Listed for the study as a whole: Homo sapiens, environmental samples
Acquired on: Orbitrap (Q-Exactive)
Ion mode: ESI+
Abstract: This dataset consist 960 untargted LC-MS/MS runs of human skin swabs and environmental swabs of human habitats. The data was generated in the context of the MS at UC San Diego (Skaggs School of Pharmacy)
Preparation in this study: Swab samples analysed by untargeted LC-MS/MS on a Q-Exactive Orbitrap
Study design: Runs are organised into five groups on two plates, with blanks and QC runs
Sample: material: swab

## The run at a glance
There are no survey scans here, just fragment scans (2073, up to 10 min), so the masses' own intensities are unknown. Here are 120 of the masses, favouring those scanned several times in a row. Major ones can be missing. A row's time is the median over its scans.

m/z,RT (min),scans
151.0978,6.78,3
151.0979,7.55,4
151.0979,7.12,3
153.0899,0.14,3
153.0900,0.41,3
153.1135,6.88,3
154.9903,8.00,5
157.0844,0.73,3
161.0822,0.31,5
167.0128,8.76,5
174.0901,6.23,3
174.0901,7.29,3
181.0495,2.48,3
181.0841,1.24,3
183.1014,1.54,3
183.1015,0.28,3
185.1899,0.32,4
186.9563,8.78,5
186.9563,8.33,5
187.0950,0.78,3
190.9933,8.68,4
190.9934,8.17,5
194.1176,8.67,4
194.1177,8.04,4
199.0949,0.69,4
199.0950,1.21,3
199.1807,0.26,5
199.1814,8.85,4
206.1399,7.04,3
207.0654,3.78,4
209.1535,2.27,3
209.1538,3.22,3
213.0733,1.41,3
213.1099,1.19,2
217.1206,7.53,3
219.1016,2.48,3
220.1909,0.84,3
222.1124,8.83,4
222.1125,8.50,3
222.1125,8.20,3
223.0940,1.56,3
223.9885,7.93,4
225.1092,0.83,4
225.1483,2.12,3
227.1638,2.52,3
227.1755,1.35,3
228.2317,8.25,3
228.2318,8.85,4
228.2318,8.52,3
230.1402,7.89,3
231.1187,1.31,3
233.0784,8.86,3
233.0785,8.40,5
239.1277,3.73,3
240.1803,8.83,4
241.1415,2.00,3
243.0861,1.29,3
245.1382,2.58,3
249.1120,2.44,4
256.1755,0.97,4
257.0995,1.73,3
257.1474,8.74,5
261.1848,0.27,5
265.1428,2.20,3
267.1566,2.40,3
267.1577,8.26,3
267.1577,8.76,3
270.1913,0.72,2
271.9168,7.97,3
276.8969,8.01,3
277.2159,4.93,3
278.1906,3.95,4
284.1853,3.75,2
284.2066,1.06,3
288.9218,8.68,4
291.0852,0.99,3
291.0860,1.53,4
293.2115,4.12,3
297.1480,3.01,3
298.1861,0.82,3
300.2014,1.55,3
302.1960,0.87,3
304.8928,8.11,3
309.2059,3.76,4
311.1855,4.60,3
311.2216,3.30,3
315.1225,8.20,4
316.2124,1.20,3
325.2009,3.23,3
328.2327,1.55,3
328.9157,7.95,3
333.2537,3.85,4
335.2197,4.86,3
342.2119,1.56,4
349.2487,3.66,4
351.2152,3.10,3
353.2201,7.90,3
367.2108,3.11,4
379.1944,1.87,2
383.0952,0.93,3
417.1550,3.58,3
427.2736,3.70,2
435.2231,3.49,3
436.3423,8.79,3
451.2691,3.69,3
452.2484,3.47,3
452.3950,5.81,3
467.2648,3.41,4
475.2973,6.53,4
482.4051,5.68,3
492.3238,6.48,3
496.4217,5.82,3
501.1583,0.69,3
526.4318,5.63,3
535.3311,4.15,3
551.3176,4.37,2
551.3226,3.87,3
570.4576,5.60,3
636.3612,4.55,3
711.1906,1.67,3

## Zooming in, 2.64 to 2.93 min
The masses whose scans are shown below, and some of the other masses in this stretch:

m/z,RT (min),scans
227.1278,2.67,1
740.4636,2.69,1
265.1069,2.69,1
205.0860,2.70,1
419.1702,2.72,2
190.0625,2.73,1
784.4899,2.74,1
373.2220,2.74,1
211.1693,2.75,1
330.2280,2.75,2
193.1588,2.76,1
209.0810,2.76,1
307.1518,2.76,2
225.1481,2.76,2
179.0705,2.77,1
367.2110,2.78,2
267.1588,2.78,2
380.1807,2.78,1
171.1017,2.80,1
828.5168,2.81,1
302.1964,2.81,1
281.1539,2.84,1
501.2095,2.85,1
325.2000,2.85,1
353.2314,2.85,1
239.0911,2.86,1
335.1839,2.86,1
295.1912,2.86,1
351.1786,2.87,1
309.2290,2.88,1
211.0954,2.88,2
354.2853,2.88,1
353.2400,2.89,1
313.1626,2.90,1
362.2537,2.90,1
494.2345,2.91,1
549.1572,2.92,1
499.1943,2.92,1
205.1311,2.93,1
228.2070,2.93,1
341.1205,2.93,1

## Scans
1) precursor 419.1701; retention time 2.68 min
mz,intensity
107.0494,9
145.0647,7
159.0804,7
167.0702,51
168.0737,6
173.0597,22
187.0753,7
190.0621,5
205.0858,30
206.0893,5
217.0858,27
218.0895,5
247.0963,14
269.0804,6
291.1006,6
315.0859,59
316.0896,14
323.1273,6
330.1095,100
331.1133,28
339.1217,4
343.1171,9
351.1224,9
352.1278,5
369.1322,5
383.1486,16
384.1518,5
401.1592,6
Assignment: Likely syringaresinol, COc1cc(C2OCC3C(c4cc(OC)c(O)c(OC)c4)OCC23)cc(OC)c1O or a close isomer (C22H26O8, [M+H]+). Confidence 0.80.
Assigned peaks:
- 107.0494 = C7H7O+
- 145.0647 = C10H9O+
- 159.0804 = C11H11O+
- 167.0702 = C9H11O3+
- 173.0597 = C11H9O2+
- 187.0753 = C12H11O2+
- 205.0858 = C12H13O3+
- 217.0858 = C13H13O3+
- 247.0963 = C14H15O4+
- 269.0804 = C16H13O4+
- 291.1006 = C19H15O3+
- 315.0859 = C17H15O6+
- 323.1273 = C20H19O4+
- 330.1095 = C18H18O6+•
- 339.1217 = C20H19O5+
- 343.1171 = C19H19O6+ (C3H8O2 lost)
- 351.1224 = C21H19O5+
- 369.1322 = C21H21O6+
- 383.1486 = C22H23O6+ (2 H2O lost)
- 401.1592 = C22H25O7+ (H2O lost)
Possible structures for C22H26O8 [M+H]+ (probability):
- syringaresinol, COc1cc(C2OCC3C(c4cc(OC)c(O)c(OC)c4)OCC23)cc(OC)c1O (44%)
- not listed (56%)

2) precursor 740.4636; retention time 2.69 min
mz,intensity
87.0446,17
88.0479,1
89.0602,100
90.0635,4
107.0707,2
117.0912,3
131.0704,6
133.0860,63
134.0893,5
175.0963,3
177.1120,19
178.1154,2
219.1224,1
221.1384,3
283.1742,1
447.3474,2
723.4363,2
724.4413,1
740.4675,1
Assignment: Likely HO-PEG16-OH, OCCOCCOCCOCCOCCOCCOCCOCCOCCOCCOCCOCCOCCOCCOCCOCCO (C32H66O17, [M+NH4]+). Confidence 0.84.
Assigned peaks:
- 87.0446 = C4H7O2+
- 89.0602 = C4H9O2+ from *CCOCCO
- 131.0704 = C6H11O3+
- 177.1120 = C8H17O4+ from *CCOCCOCCOCCO
- 740.4675 = precursor
Possible structures for C32H66O17 [M+NH4]+ (probability):
- HO-PEG16-OH, OCCOCCOCCOCCOCCOCCOCCOCCOCCOCCOCCOCCOCCOCCOCCOCCO (84%)
- not listed (16%)

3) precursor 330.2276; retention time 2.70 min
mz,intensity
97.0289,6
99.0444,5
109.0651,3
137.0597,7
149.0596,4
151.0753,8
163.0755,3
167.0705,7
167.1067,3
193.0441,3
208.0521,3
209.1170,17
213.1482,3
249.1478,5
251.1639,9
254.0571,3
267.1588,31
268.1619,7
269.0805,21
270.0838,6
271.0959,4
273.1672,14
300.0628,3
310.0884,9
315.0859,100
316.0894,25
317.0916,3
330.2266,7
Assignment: Best ion formula, uncertain: C17H32NO5+. This scan alone may not settle the call. Some main peaks are unassigned, so the spectrum may be mixed.

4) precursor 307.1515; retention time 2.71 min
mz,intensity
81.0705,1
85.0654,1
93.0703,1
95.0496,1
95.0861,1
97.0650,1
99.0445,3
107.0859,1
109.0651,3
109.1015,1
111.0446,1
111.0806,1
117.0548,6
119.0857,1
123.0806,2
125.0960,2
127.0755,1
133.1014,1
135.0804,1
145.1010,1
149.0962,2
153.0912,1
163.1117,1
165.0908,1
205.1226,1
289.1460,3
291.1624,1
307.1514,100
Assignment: C15H24NaO5+; most likely C15H24O5 as [M+Na]+. No structure assigned. Confidence 0.85.
Assigned peaks:
- 81.0705 = C6H9+
- 85.0654 = C5H9O+
- 93.0703 = C7H9+
- 95.0496 = C6H7O+
- 95.0861 = C7H11+
- 97.0650 = C6H9O+
- 99.0445 = C5H7O2+
- 107.0859 = C8H11+
- 109.0651 = C7H9O+
- 109.1015 = C8H13+
- 111.0446 = C6H7O2+
- 111.0806 = C7H11O+
- 117.0548 = C5H9O3+
- 119.0857 = C9H11+
- 123.0806 = C8H11O+
- 125.0960 = C8H13O+
- 127.0755 = C7H11O2+
- 135.0804 = C9H11O+
- 145.1010 = C11H13+
- 149.0962 = C10H13O+
- 153.0912 = C9H13O2+
- 163.1117 = C11H15O+
- 165.0908 = C10H13O2+
- 205.1226 = C13H17O2+
- 307.1514 = precursor

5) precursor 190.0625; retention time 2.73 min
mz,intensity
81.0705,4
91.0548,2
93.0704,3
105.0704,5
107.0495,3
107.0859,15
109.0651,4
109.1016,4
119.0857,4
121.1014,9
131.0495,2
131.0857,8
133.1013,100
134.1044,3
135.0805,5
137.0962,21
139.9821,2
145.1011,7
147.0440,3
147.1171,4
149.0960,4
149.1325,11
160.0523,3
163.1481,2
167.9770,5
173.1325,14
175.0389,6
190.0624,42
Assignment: Small ions: 107.0859 C8H11+.

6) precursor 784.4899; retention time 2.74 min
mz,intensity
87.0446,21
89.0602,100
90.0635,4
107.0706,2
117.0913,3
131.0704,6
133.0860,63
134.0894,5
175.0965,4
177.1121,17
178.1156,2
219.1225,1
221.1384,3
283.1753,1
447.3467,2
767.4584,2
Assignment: Likely HO-PEG17-OH, OCCOCCOCCOCCOCCOCCOCCOCCOCCOCCOCCOCCOCCOCCOCCOCCOCCO (C34H70O18, [M+NH4]+). Confidence 0.87. Class: Organooxygen compounds.
Assigned peaks:
- 87.0446 = C4H7O2+
- 89.0602 = C4H9O2+ from *CCOCCO
- 131.0704 = C6H11O3+
- 177.1121 = C8H17O4+ from *CCOCCOCCOCCO
Possible structures for C34H70O18 [M+NH4]+ (probability):
- HO-PEG17-OH, OCCOCCOCCOCCOCCOCCOCCOCCOCCOCCOCCOCCOCCOCCOCCOCCOCCO (87%)
- not listed (13%)

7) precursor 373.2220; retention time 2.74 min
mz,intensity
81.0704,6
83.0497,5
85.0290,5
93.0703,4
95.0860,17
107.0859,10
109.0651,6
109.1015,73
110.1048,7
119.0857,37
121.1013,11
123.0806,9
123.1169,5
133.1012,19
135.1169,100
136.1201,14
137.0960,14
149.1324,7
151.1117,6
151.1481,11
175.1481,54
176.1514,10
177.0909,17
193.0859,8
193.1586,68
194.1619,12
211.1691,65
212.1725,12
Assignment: C19H33O7+; most likely C19H32O7 as [M+H]+. No structure assigned. Confidence 0.98. Class: Fatty Acyls.
Assigned peaks:
- 81.0704 = C6H9+
- 83.0497 = C5H7O+
- 85.0290 = C4H5O2+
- 93.0703 = C7H9+
- 95.0860 = C7H11+
- 107.0859 = C8H11+
- 109.0651 = C7H9O+
- 109.1015 = C8H13+
- 119.0857 = C9H11+
- 121.1013 = C9H13+
- 123.0806 = C8H11O+
- 123.1169 = C9H15+
- 135.1169 = C10H15+
- 137.0960 = C9H13O+
- 149.1324 = C11H17+
- 151.1117 = C10H15O+
- 151.1481 = C11H19+
- 175.1481 = C13H19+
- 177.0909 = C11H13O2+
- 193.0859 = C11H13O3+
- 193.1586 = C13H21O+
- 211.1691 = C13H23O2+
Possible structures for C19H32O7 [M+H]+ (probability):
- CC1=CC(=O)CC(C)(C)C1CCC(C)OC1OC(CO)C(O)C(O)C1O (12%)
- not listed (88%)

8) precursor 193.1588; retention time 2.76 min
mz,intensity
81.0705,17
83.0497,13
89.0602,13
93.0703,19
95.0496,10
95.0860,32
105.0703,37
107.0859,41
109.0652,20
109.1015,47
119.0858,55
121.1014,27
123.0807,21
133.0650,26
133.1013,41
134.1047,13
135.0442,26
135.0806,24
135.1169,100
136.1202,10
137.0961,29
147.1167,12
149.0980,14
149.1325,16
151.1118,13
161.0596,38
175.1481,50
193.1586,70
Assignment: Ion formula C13H21O+; adduct and structure open. Confidence 1.00.
Assigned peaks:
- 81.0705 = C6H9+
- 83.0497 = C5H7O+
- 93.0703 = C7H9+
- 95.0496 = C6H7O+ (C7H14 lost)
- 95.0860 = C7H11+ (C6H10O lost)
- 105.0703 = C8H9+ (C5H12O lost)
- 107.0859 = C8H11+ (C5H10O lost)
- 109.0652 = C7H9O+ (C6H12 lost)
- 109.1015 = C8H13+ (C5H8O lost)
- 119.0858 = C9H11+ (C4H10O lost)
- 121.1014 = C9H13+ (C4H8O lost)
- 123.0807 = C8H11O+ (C5H10 lost)
- 135.0806 = C9H11O+ (C4H10 lost)
- 135.1169 = C10H15+ (C3H6O lost)
- 137.0961 = C9H13O+ (C4H8 lost)
- 147.1167 = C11H15+ (C2H6O lost)
- 149.1325 = C11H17+ (C2H4O lost)
- 151.1118 = C10H15O+ (C3H6 lost)
- 175.1481 = C13H19+ (H2O lost)
- 193.1586 = precursor

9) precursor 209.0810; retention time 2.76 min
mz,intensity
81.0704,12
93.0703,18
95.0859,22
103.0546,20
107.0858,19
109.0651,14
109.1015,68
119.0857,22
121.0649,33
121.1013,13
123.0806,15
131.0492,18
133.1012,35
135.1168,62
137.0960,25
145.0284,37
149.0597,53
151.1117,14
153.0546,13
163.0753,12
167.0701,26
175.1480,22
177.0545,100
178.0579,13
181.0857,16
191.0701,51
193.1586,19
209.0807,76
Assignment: [M+H]+ of C11H12O4; best candidate, uncertain: Sinapaldehyde, COc1cc(C=CC=O)cc(OC)c1O. Confidence 0.53.
Assigned peaks:
- 81.0704 = C6H9+
- 93.0703 = C7H9+
- 95.0859 = C7H11+
- 103.0546 = C8H7+
- 107.0858 = C8H11+
- 109.0651 = C7H9O+
- 109.1015 = C8H13+ (C3O4 lost)
- 119.0857 = C9H11+ (C2H2O4 lost)
- 121.0649 = C8H9O+ (C3H4O3 lost)
- 121.1013 = C9H13+ (C2O4 lost)
- 123.0806 = C8H11O+ (C3H2O3 lost)
- 131.0492 = C9H7O+ (C2H6O3 lost)
- 137.0960 = C9H13O+ (C2O3 lost)
- 145.0284 = C9H5O2+
- 149.0597 = C9H9O2+ (C2H4O2 lost)
- 153.0546 = C8H9O3+ (C3H4O lost)
- 163.0753 = C10H11O2+ (CH2O2 lost)
- 167.0701 = C9H11O3+ (C2H2O lost)
- 177.0545 = C10H9O3+ (CH4O lost)
- 181.0857 = C10H13O3+ (CO lost)
- 191.0701 = C11H11O3+ (H2O lost)
- 209.0807 = precursor
Possible structures for C11H12O4 [M+H]+ (probability):
- Sinapaldehyde, COc1cc(C=CC=O)cc(OC)c1O (53%)
- not listed (47%)

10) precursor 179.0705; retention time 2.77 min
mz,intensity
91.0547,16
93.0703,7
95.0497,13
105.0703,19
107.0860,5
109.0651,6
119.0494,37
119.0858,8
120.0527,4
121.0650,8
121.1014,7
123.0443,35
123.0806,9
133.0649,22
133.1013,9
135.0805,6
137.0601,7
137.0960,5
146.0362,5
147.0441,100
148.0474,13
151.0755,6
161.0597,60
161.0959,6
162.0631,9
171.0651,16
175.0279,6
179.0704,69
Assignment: Level 3: C10H10O3 | [M+H]+ | Coniferyl aldehyde or isomer | c1cc(O)c(OC)cc1C=CC=O. (Phenols).
Assigned peaks:
- 91.0547 = C7H7+ (C3H4O3 lost)
- 93.0703 = C7H9+ (C3H2O3 lost)
- 95.0497 = C6H7O+ (C4H4O2 lost)
- 105.0703 = C8H9+ (C2H2O3 lost)
- 109.0651 = C7H9O+ (C3H2O2 lost)
- 119.0494 = C8H7O+ (C2H4O2 lost)
- 121.0650 = C8H9O+ (C2H2O2 lost)
- 123.0443 = C7H7O2+ (C3H4O lost)
- 123.0806 = C8H11O+ (C2O2 lost)
- 133.0649 = C9H9O+ (CH2O2 lost)
- 135.0805 = C9H11O+ (CO2 lost)
- 137.0601 = C8H9O2+ (C2H2O lost)
- 147.0441 = C9H7O2+ (CH4O lost)
- 151.0755 = C9H11O2+ (CO lost)
- 161.0597 = C10H9O2+ (H2O lost)
- 179.0704 = precursor

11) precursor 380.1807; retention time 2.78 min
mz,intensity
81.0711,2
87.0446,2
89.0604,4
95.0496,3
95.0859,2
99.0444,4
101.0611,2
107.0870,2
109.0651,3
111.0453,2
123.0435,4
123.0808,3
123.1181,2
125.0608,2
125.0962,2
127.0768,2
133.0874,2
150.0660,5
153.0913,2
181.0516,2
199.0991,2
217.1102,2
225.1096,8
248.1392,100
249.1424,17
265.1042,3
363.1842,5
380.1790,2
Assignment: Likely CCCCCC(=O)Cc1cnc2ccn(C3OC(CO)C(O)C3O)c(=O)n12 (C18H25N3O6, [M+H]+). Confidence 0.71. Class: Pyrimidine nucleosides.
Assigned peaks:
- 150.0660 = C7H8N3O+
- 225.1096 = C7H17N2O6+
- 248.1392 = C13H18N3O2+ from *n1ccc2ncc(CC(=O)CCCCC)n2c1=O
- 380.1790 = precursor
Possible structures for C18H25N3O6 [M+H]+ (probability):
- CCCCCC(=O)Cc1cnc2ccn(C3OC(CO)C(O)C3O)c(=O)n12 (71%)
- not listed (29%)

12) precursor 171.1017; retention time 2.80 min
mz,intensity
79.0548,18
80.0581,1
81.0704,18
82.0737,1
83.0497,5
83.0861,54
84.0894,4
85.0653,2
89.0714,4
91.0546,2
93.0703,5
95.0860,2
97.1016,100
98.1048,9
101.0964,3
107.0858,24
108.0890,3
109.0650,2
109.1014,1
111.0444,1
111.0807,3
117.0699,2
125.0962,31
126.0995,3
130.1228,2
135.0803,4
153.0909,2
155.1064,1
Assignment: Ion formula C9H15O3+; adduct and structure open. Confidence 1.00.
Assigned peaks:
- 79.0548 = C6H7+ (C3H8O3 lost)
- 81.0704 = C6H9+ (C3H6O3 lost)
- 83.0497 = C5H7O+ (C4H8O2 lost)
- 83.0861 = C6H11+ (C3H4O3 lost)
- 93.0703 = C7H9+ (C2H6O3 lost)
- 97.1016 = C7H13+ (C2H2O3 lost)
- 107.0858 = C8H11+ (CH2O2 + H2O lost)
- 125.0962 = C8H13O+ (CH2O2 lost)

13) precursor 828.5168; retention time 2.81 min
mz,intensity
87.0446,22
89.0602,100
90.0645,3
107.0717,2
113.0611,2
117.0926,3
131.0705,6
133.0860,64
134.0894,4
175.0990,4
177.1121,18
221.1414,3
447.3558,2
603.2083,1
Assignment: Likely OCCOCCOCCOCCOCCOCCOCCOCCOCCOCCOCCOCCOCCOCCOCCOCCOCCOCCO (C36H74O19, [M+NH4]+). Confidence 0.70. Class: Organooxygen compounds.
Assigned peaks:
- 87.0446 = C4H7O2+
- 89.0602 = C4H9O2+ from *CCOCCO
- 131.0705 = C6H11O3+
- 177.1121 = C8H17O4+ from *CCOCCOCCOCCO
Possible structures for C36H74O19 [M+NH4]+ (probability):
- OCCOCCOCCOCCOCCOCCOCCOCCOCCOCCOCCOCCOCCOCCOCCOCCOCCOCCO (70%)
- not listed (30%)

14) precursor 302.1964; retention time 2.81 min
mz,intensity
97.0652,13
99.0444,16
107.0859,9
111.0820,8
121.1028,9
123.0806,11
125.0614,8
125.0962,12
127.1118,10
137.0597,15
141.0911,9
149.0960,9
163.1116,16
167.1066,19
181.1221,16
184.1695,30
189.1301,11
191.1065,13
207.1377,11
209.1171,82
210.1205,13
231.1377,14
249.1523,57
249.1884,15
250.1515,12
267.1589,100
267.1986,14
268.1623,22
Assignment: Elutes with scan 4, and the two masses fit one molecule, C15H24O5, as [M+Na]+ there and [M+NH4]+ here. That would make the ion C15H28NO5+.
Assigned peaks:
- 97.0652 = C6H9O+
- 99.0444 = C5H7O2+
- 107.0859 = C8H11+
- 123.0806 = C8H11O+
- 125.0962 = C8H13O+
- 127.1118 = C8H15O+
- 137.0597 = C8H9O2+
- 141.0911 = C8H13O2+
- 149.0960 = C10H13O+
- 163.1116 = C11H15O+
- 167.1066 = C10H15O2+
- 181.1221 = C11H17O2+
- 184.1695 = C11H22NO+
- 191.1065 = C12H15O2+
- 207.1377 = C13H19O2+
- 209.1171 = C12H17O3+
- 231.1377 = C15H19O2+
- 267.1589 = C15H23O4+ (H2O + NH3 lost)

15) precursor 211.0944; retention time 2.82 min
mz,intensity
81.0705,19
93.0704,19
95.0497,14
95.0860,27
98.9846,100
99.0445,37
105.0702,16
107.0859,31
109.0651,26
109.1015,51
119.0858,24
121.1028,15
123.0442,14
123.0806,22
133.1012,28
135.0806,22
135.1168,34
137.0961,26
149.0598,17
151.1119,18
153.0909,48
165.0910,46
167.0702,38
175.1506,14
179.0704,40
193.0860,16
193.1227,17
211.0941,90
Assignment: C9H16NaO4+; most likely C9H16O4 as [M+Na]+. No structure assigned. This scan alone may not settle the call. Confidence 0.78.
Assigned peaks:
- 81.0705 = C6H9+
- 93.0704 = C7H9+
- 95.0497 = C6H7O+
- 95.0860 = C7H11+
- 99.0445 = C5H7O2+
- 105.0702 = C8H9+
- 107.0859 = C8H11+
- 109.0651 = C7H9O+
- 109.1015 = C8H13+
- 119.0858 = C9H11+
- 123.0442 = C7H7O2+
- 123.0806 = C8H11O+
- 135.0806 = C9H11O+
- 137.0961 = C9H13O+
- 153.0909 = C9H13O2+
- 211.0941 = precursor
Possible structures for C9H16O4 [M+Na]+ (probability):
- Azelaic acid, O=C(O)CCCCCCCC(=O)O (9%)
- 4,6-dihydroxy-3,5,7-trimethyloxepan-2-one, CC1OC(=O)C(C)C(O)C(C)C1O (3%)
- not listed (88%)

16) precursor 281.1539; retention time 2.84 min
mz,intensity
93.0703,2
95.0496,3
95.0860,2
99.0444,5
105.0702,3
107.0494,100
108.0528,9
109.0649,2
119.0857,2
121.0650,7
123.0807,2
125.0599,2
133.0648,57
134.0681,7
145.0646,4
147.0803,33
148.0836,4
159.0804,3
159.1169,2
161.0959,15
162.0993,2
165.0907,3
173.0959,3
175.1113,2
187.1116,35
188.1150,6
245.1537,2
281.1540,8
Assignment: Ion formula C19H21O2+; adduct and structure open. Confidence 0.98.
Assigned peaks:
- 99.0444 = C5H7O2+
- 107.0494 = C7H7O+
- 121.0650 = C8H9O+
- 133.0648 = C9H9O+
- 147.0803 = C10H11O+
- 161.0959 = C11H13O+
- 187.1116 = C13H15O+ (C6H6O lost)
- 281.1540 = precursor

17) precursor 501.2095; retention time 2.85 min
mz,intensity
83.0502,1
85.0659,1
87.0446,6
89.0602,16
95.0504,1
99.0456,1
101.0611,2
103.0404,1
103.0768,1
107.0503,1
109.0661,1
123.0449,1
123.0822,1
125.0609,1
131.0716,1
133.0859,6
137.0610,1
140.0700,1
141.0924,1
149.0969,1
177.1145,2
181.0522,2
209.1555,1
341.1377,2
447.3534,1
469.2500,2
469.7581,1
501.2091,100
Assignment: [M+Na]+ of C25H34O9; a weak lead is OCC1OC(OC(CCc2ccc(O)cc2)CC(O)CCc2ccc(O)cc2)C(O)C(O)C1O or something close to it. This ion alone may not settle the call. Confidence 0.51.
Assigned peaks:
- 83.0502 = C5H7O+
- 85.0659 = C5H9O+
- 87.0446 = C4H7O2+
- 89.0602 = C4H9O2+
- 123.0449 = C7H7O2+
- 149.0969 = C10H13O+
- 501.2091 = precursor

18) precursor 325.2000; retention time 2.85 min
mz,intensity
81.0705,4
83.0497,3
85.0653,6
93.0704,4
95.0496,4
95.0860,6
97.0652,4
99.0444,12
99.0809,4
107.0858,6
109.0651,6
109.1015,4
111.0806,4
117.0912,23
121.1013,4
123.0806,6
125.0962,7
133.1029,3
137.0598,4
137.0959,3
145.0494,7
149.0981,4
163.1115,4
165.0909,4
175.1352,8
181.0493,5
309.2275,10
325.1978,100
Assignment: Small ions: 125.0962 C8H13O+, 123.0806 C8H11O+, 121.1013 C9H13+, 117.0912 C6H13O2+, 111.0806 C7H11O+, 109.1015 C8H13+, 109.0651 C7H9O+, 107.0858 C8H11+, 99.0809 C6H11O+, 99.0444 C5H7O2+, 97.0652 C6H9O+, 95.0860 C7H11+, 95.0496 C6H7O+, 93.0704 C7H9+, 85.0653 C5H9O+, 83.0497 C5H7O+, 81.0705 C6H9+.

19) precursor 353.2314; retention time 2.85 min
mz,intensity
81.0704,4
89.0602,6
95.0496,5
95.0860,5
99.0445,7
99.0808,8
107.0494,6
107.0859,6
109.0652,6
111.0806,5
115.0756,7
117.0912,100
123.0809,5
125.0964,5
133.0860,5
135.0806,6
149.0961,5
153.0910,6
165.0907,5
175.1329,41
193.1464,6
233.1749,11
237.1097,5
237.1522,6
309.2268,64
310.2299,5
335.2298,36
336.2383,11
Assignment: Best ion formula, uncertain: C20H33O5+. This scan alone may not settle the call. Confidence 0.89.
Assigned peaks:
- 81.0704 = C6H9+
- 95.0496 = C6H7O+
- 95.0860 = C7H11+
- 99.0445 = C5H7O2+
- 99.0808 = C6H11O+
- 107.0494 = C7H7O+
- 107.0859 = C8H11+
- 109.0652 = C7H9O+
- 111.0806 = C7H11O+
- 115.0756 = C6H11O2+
- 117.0912 = C6H13O2+
- 123.0809 = C8H11O+
- 125.0964 = C8H13O+
- 135.0806 = C9H11O+
- 149.0961 = C10H13O+
- 153.0910 = C9H13O2+
- 165.0907 = C10H13O2+
- 175.1329 = C9H19O3+
- 233.1749 = C12H25O4+

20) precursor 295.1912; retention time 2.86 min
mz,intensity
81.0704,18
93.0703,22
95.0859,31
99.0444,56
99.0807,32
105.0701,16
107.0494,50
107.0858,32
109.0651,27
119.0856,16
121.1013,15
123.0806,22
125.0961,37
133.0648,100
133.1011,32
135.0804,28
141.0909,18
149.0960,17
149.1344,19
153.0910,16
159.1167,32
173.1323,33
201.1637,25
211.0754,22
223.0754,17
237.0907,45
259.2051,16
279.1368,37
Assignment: C17H27O4+; most likely C17H26O4 as [M+H]+. No structure assigned. Confidence 0.95.
Assigned peaks:
- 81.0704 = C6H9+
- 93.0703 = C7H9+
- 95.0859 = C7H11+
- 99.0444 = C5H7O2+
- 99.0807 = C6H11O+
- 105.0701 = C8H9+
- 107.0494 = C7H7O+
- 107.0858 = C8H11+
- 109.0651 = C7H9O+
- 119.0856 = C9H11+
- 121.1013 = C9H13+
- 123.0806 = C8H11O+
- 125.0961 = C8H13O+
- 133.0648 = C9H9O+
- 135.0804 = C9H11O+
- 141.0909 = C8H13O2+
- 149.0960 = C10H13O+
- 153.0910 = C9H13O2+
- 159.1167 = C12H15+
- 173.1323 = C13H17+
- 201.1637 = C15H21+ (C2H6O4 lost)

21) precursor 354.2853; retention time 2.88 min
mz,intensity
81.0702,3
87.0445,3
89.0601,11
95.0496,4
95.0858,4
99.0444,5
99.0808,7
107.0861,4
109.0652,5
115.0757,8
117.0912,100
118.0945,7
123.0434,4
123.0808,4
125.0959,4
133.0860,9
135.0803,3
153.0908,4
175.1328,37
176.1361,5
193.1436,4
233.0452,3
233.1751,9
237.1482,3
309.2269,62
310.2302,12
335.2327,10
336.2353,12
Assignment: C17H40NO6+; most likely C17H36O6 as [M+NH4]+. No structure assigned. Confidence 0.92.
Assigned peaks:
- 89.0601 = C4H9O2+
- 95.0496 = C6H7O+
- 99.0444 = C5H7O2+
- 99.0808 = C6H11O+
- 109.0652 = C7H9O+
- 115.0757 = C6H11O2+
- 117.0912 = C6H13O2+
- 123.0434 = C7H7O2+
- 123.0808 = C8H11O+
- 175.1328 = C9H19O3+
- 309.2269 = C15H33O6+ (C2H7N lost)
Possible structures for C17H36O6 [M+NH4]+ (probability):
- CCOCC(C)OCC(C)OCC(C)OCC(C)OCC(C)O (17%)
- CCOC(C)COC(C)COC(C)COC(C)COC(C)CO (5%)
- not listed (78%)

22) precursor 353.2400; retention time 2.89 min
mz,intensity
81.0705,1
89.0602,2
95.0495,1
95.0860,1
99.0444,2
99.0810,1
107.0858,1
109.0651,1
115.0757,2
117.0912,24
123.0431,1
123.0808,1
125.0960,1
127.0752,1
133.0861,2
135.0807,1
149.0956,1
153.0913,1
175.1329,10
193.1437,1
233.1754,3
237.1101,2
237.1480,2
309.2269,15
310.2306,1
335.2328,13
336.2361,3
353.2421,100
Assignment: Small ions: 117.0912 C6H13O2+, 115.0757 C6H11O2+, 109.0651 C7H9O+, 99.0810 C6H11O+, 99.0444 C5H7O2+, 89.0602 C4H9O2+.

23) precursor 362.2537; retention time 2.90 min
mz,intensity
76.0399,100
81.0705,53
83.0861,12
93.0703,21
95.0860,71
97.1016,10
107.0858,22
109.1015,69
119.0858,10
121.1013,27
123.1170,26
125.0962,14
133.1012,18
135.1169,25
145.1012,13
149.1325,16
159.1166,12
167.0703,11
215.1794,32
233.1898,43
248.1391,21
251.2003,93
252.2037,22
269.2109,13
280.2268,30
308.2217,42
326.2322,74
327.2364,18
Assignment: C18H36NO6+; most likely C18H35NO6 as [M+H]+. No structure assigned. Confidence 0.98.
Assigned peaks:
- 76.0399 = C2H6NO2+
- 81.0705 = C6H9+
- 83.0861 = C6H11+
- 93.0703 = C7H9+
- 95.0860 = C7H11+
- 97.1016 = C7H13+
- 107.0858 = C8H11+
- 109.1015 = C8H13+
- 119.0858 = C9H11+
- 121.1013 = C9H13+
- 123.1170 = C9H15+
- 125.0962 = C8H13O+
- 135.1169 = C10H15+
- 145.1012 = C11H13+
- 149.1325 = C11H17+
- 159.1166 = C12H15+
- 167.0703 = C9H11O3+
- 215.1794 = C16H23+
- 233.1898 = C16H25O+
- 251.2003 = C16H27O2+
- 269.2109 = C16H29O3+ (C2H7NO3 lost)
- 280.2268 = C17H30NO2+
- 308.2217 = C18H30NO3+ (3 H2O lost)
- 326.2322 = C18H32NO4+ (2 H2O lost)
Possible structures for C18H35NO6 [M+H]+ (probability):
- O=C(O)CNC(=O)CCCCCCCC(O)C(O)CCCCCCO (in silico) (16%)
- not listed (84%)

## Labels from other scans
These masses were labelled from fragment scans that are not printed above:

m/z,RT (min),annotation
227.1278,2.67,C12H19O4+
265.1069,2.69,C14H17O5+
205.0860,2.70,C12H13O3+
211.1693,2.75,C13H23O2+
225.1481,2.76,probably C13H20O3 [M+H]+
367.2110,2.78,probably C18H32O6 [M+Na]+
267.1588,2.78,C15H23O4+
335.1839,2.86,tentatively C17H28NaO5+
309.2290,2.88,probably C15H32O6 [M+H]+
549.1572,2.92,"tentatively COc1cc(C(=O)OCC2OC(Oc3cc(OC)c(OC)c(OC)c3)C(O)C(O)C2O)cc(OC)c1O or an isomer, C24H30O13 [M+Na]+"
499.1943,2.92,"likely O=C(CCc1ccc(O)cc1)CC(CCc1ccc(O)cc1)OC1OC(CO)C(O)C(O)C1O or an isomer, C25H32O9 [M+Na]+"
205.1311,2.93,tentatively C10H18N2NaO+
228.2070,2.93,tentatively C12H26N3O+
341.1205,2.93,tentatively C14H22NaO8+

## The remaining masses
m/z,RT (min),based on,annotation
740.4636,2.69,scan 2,"likely HO-PEG16-OH, C32H66O17 [M+NH4]+, usually a lab contaminant"
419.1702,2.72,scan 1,"likely syringaresinol or an isomer, C22H26O8 [M+H]+"
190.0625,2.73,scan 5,no label
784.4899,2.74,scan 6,"likely HO-PEG17-OH, C34H70O18 [M+NH4]+, usually a lab contaminant"
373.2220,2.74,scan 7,probably C19H32O7 [M+H]+
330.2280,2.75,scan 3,tentatively C17H32NO5+ (the spectrum may be mixed)
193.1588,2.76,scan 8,C13H21O+
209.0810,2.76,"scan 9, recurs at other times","tentatively Sinapaldehyde, C11H12O4 [M+H]+ (perhaps background, or a peak's tail)"
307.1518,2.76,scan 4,probably C15H24O5 [M+Na]+
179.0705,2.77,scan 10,"tentatively Coniferyl aldehyde or an isomer, C10H10O3 [M+H]+"
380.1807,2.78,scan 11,"likely CCCCCC(=O)Cc1cnc2ccn(C3OC(CO)C(O)C3O)c(=O)n12, C18H25N3O6 [M+H]+"
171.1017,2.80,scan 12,C9H15O3+
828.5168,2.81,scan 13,"likely OCCOCCOCCOCCOCCOCCOCCOCCOCCOCCOCCOCCOCCOCCOCCOCCOCCOCCO, C36H74O19 [M+NH4]+, usually a lab contaminant"
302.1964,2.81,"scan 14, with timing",probably [M+NH4]+ of the molecule that gives 307.1518 (C15H24O5)
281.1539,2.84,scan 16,C19H21O2+
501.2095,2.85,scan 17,"tentatively OCC1OC(OC(CCc2ccc(O)cc2)CC(O)CCc2ccc(O)cc2)C(O)C(O)C1O or an isomer, C25H34O9 [M+Na]+"
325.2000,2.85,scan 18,no label
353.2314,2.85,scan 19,tentatively C20H33O5+
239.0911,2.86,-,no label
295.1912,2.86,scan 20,probably C17H26O4 [M+H]+
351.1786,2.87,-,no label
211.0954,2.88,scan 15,probably C9H16O4 [M+Na]+
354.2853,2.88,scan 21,probably C17H36O6 [M+NH4]+
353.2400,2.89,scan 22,no label
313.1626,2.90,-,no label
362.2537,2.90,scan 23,probably C18H35NO6 [M+H]+
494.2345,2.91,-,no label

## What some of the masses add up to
- At 2.76 min, 2 masses probably come from one molecule, C15H24O5: 307.1518 [M+Na]+ and 302.1964 [M+NH4]+.